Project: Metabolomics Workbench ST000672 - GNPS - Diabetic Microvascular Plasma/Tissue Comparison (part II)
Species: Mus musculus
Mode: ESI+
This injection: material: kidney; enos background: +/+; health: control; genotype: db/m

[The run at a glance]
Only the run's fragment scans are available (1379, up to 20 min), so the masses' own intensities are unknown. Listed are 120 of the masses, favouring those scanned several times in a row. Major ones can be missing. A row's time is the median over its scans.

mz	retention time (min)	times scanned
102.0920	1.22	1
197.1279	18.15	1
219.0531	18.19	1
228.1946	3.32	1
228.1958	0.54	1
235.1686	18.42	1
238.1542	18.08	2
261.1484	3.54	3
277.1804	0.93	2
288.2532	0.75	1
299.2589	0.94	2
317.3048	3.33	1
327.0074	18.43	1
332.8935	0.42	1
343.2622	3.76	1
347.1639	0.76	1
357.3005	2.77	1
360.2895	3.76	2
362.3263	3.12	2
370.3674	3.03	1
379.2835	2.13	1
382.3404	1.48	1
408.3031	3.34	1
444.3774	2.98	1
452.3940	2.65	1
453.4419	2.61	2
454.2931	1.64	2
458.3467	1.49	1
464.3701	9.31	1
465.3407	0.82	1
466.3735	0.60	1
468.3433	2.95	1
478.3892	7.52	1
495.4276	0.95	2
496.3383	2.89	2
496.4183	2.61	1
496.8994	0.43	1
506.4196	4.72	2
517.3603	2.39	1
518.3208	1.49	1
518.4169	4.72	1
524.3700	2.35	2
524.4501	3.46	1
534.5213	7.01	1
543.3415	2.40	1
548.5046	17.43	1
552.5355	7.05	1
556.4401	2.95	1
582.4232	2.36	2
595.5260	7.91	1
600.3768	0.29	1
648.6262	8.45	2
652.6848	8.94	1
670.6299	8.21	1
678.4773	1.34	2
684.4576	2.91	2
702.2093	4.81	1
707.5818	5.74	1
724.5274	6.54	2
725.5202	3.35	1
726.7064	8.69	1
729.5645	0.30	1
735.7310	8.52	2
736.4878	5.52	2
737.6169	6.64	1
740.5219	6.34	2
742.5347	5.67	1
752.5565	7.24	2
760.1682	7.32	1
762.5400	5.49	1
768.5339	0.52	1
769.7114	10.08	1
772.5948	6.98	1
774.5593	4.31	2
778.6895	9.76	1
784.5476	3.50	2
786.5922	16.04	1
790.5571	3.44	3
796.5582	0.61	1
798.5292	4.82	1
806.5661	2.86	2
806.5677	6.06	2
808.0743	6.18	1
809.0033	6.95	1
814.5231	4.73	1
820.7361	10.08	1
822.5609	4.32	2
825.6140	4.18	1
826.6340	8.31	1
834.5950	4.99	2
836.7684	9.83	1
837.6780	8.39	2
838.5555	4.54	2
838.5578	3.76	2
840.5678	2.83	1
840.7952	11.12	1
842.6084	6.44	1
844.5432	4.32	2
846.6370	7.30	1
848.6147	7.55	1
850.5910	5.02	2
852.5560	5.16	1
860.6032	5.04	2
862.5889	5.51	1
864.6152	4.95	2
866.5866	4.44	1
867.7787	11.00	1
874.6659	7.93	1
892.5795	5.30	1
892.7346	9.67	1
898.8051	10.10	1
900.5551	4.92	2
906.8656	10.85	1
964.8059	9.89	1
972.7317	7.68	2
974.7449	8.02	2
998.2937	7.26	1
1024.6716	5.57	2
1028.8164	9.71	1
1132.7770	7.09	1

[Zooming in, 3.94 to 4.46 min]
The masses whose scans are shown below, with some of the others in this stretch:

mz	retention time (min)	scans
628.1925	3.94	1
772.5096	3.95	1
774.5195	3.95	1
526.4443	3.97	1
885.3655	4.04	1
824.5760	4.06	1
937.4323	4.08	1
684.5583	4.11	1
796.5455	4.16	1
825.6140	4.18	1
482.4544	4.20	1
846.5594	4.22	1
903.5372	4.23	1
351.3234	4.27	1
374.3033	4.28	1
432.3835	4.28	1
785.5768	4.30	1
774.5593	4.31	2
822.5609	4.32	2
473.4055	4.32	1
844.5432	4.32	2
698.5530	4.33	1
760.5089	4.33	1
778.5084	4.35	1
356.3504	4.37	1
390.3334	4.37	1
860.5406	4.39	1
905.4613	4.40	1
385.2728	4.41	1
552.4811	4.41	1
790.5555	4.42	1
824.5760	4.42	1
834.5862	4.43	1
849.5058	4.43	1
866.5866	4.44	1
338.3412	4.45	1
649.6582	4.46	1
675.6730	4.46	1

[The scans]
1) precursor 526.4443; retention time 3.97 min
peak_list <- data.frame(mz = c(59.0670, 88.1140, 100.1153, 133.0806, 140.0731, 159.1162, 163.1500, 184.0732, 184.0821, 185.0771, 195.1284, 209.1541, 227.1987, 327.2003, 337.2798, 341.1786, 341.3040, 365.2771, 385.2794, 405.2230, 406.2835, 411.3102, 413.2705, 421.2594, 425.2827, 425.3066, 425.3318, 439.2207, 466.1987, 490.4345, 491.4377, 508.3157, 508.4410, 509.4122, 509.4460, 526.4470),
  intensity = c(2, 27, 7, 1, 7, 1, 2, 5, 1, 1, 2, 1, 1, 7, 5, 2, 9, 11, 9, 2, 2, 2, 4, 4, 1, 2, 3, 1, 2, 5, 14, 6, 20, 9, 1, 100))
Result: Ion formula probably C31H60NO5+.

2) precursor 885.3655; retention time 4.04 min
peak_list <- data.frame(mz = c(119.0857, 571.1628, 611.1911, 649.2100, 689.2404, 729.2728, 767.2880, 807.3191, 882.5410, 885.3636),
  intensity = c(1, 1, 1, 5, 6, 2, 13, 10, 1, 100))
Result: Losses from the precursor: C6H6 to 807.3191. By mass alone: 119.0857 C9H11+. No formula scored well. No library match.

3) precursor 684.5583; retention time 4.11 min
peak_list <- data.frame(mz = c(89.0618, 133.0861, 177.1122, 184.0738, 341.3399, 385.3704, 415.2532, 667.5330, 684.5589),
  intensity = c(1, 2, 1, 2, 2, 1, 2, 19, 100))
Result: [M+NH4]+ of C36H74O10; a weak lead is CCCCCCCCCCCCCCCCCCOCCOCCOCCOCCOCCOCCOCCOCCOCCO or something close to it. Likely class: Organooxygen compounds.
Annotated peaks:
  684.5589 precursor
  667.5330 C36H75O10+ loss of NH3
  415.2532 C18H39O10+
  341.3399 C22H45O2+

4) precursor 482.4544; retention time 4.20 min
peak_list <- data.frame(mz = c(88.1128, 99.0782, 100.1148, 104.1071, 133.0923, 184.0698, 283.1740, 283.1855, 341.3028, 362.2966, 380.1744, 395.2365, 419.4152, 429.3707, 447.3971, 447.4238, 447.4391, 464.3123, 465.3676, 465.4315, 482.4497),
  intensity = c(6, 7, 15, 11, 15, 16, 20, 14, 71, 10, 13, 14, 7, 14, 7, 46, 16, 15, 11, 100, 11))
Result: Likely formula C30H56O3 ([M+NH4]+, ion C30H60NO3+). This scan alone may not settle the call.
Ranked candidates for C30H56O3 [M+NH4]+:
  0.15 4-hydroxy-5-methyl-3-[(Z)-pentacos-16-enyl]oxolan-2-one, CCCCCCCCC=CCCCCCCCCCCCCCCCC1C(=O)OC(C)C1O
  0.06 O=C1CCCCCCCCCCCCCCCCCCCCCCCCC(=O)OCCCC1 (in silico)
  0.03 3-hexacosyloxolane-2,5-dione, CCCCCCCCCCCCCCCCCCCCCCCCCCC1CC(=O)OC1=O
  0.76 something else
Annotated peaks:
  465.4315 C30H57O3+ loss of NH3
  447.4238 C30H55O2+ loss of H2O + NH3
  341.3028 C21H41O3+

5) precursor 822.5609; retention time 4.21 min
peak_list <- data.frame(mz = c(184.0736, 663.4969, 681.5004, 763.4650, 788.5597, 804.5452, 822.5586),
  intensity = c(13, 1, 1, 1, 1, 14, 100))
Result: Ion formula probably C46H81NO9P+.

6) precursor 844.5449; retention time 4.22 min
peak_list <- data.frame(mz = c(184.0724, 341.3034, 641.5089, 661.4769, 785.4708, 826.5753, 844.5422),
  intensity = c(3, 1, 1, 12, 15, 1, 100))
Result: Likely the lipid PC 38:6;O (C46H80NO9P, [M+Na]+).
Annotated peaks:
  844.5422 precursor
  785.4708 C43H71NaO9P+ loss of C3H9N
  341.3034 C21H41O3+

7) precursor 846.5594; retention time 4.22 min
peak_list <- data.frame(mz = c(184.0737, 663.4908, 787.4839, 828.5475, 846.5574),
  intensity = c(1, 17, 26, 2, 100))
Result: [M+Na]+ of PC 38:5;O, C46H82NO9P.
Annotated peaks:
  846.5574 precursor
  828.5475 C46H80NNaO8P+ loss of H2O
  787.4839 C43H73NaO9P+ loss of C3H9N

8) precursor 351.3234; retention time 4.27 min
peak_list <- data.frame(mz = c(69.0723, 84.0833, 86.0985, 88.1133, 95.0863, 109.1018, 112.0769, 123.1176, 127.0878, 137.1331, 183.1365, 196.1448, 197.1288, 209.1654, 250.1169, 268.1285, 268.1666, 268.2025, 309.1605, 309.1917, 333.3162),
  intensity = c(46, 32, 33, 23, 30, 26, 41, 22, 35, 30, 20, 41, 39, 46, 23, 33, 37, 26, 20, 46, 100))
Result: By mass alone: 137.1331 C10H17+, 127.0878 C6H11N2O+, 123.1176 C9H15+, 112.0769 C6H10NO+, 109.1018 C8H13+, 95.0863 C7H11+, 88.1133 C5H14N+. No formula scored well. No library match.

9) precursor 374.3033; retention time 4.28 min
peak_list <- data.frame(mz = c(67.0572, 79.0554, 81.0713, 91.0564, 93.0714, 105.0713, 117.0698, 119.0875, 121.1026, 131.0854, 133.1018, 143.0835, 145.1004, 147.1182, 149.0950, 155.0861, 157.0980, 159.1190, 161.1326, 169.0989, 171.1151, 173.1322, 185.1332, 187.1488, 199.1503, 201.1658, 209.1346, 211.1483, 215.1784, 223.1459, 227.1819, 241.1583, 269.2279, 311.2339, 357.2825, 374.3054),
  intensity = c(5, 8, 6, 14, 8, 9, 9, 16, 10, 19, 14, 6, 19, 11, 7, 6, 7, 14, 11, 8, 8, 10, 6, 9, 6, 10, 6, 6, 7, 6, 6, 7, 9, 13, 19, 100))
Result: Ion formula probably C24H40NO2+.

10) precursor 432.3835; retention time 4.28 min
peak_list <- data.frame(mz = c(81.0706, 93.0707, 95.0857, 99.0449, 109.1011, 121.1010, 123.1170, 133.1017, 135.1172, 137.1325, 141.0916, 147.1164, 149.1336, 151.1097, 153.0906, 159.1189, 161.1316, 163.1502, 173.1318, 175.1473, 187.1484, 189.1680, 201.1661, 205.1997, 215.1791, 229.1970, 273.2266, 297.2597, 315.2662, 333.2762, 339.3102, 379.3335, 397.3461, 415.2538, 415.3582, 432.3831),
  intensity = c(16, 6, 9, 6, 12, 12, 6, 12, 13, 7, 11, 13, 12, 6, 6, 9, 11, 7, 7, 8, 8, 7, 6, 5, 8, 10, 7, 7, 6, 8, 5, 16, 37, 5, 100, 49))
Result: Composition C28H50NO2+; not identified further.
Annotated peaks:
  432.3831 precursor
  415.3582 C28H47O2+ loss of NH3
  397.3461 C28H45O+ loss of H2O + NH3
  379.3335 C28H43+ loss of 2 H2O + NH3
  315.2662 C22H35O+
  229.1970 C17H25+
  215.1791 C16H23+
  187.1484 C14H19+
  175.1473 C13H19+
  173.1318 C13H17+
  161.1316 C12H17+
  153.0906 C9H13O2+
  149.1336 C11H17+
  147.1164 C11H15+
  141.0916 C8H13O2+
  137.1325 C10H17+
  135.1172 C10H15+
  133.1017 C10H13+
  123.1170 C9H15+
  121.1010 C9H13+
  109.1011 C8H13+
  99.0449 C5H7O2+
  95.0857 C7H11+
  93.0707 C7H9+
  81.0706 C6H9+

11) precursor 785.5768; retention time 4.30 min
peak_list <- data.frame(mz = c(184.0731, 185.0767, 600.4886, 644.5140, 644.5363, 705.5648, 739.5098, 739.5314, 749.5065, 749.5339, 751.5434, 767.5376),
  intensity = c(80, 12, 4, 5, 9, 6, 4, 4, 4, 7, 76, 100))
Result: Ion formula probably C43H82N2O8P+.
Annotated peaks:
  751.5434 C42H76N2O7P+
  739.5314 C42H76O8P+ loss of CH6N2
  644.5363 C37H75NO5P+

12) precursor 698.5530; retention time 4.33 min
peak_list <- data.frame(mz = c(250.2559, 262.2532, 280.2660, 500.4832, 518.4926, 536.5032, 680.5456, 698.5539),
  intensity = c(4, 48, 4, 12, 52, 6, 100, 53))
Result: Likely formula C40H75NO8 ([M+H]+, ion C40H76NO8+).
Annotated peaks:
  698.5539 precursor
  680.5456 C40H74NO7+ loss of H2O
  536.5032 C34H66NO3+
  518.4926 C34H64NO2+
  500.4832 C34H62NO+
  280.2660 C18H34NO+
  262.2532 C18H32N+

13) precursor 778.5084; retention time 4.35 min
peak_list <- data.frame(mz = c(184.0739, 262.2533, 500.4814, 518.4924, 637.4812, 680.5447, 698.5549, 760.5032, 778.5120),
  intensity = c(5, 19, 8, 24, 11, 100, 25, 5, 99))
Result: Tentatively the lipid SHexCer 34:2;O2 (C40H75NO11S, [M+H]+).
Annotated peaks:
  778.5120 precursor
  760.5032 C40H74NO10S+ loss of H2O
  698.5549 C40H76NO8+ loss of SO3
  680.5447 C40H74NO7+ loss of H2O4S
  518.4924 C34H64NO2+
  500.4814 C34H62NO+
  262.2533 C18H32N+

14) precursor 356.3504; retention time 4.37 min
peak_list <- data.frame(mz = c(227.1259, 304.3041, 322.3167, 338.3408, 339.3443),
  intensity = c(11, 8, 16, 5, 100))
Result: Ion formula probably C22H46NO2+. Some main peaks are unassigned, so the spectrum may be mixed.

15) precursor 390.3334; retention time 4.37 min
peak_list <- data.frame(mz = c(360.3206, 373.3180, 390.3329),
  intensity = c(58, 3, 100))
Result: Composition C23H45NNaO2+; not identified further. Another ion of the same compound would help confirm this.

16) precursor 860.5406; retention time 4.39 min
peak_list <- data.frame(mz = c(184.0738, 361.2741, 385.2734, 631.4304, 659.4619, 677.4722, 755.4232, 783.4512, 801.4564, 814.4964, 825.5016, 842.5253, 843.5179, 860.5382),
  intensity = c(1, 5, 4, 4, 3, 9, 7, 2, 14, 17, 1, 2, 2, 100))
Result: Composition C48H79NO10P+; not identified further. Likely class: Glycerophospholipids. This scan alone may not settle the call.
Annotated peaks:
  860.5382 precursor
  843.5179 C48H76O10P+ loss of NH3
  825.5016 C48H74O9P+ loss of H2O + NH3
  814.4964 C46H73NO9P+ loss of C2H6O
  361.2741 C23H37O3+

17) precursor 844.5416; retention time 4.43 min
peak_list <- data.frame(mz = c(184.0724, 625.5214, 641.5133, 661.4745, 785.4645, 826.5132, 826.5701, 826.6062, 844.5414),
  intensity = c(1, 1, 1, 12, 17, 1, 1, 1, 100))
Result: Ion formula probably C46H80NNaO9P+. This scan alone may not settle the call.

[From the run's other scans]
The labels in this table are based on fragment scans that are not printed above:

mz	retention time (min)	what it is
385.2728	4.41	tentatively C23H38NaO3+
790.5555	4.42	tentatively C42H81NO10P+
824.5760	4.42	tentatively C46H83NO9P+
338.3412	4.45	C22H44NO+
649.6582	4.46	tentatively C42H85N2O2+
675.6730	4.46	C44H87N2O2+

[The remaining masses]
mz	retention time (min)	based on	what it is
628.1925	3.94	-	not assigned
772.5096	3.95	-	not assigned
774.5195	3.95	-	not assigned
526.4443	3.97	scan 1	tentatively C31H60NO5+
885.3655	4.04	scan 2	not assigned
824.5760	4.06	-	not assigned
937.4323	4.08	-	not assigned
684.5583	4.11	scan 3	tentatively CCCCCCCCCCCCCCCCCCOCCOCCOCCOCCOCCOCCOCCOCCOCCO or an isomer, C36H74O10 [M+NH4]+, usually a lab contaminant
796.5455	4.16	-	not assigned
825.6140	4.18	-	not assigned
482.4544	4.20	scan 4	probably C30H56O3 [M+NH4]+
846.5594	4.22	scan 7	PC 38:5;O, C46H82NO9P [M+Na]+
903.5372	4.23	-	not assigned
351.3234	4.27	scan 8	not assigned
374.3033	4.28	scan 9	tentatively C24H40NO2+
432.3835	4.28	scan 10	C28H50NO2+
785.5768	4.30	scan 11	tentatively C43H82N2O8P+
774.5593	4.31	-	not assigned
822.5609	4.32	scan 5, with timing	probably [M+H]+ of the molecule that gives 844.5432 (likely PC 38:6;O)
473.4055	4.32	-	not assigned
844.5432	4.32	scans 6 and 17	likely PC 38:6;O, C46H80NO9P [M+Na]+
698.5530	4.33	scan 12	probably C40H75NO8 [M+H]+
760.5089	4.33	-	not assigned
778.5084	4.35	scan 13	tentatively SHexCer 34:2;O2, C40H75NO11S [M+H]+
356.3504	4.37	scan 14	tentatively C22H46NO2+ (the spectrum may be mixed)
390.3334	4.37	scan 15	probably C23H45NNaO2+
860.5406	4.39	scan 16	probably C48H79NO10P+
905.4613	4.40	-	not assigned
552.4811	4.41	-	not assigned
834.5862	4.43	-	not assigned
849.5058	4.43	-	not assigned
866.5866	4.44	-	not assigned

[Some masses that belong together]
- At 4.32 min, 2 masses probably come from one molecule, likely PC 38:6;O (C46H80NO9P): 844.5432 [M+Na]+ and 822.5609 [M+H]+.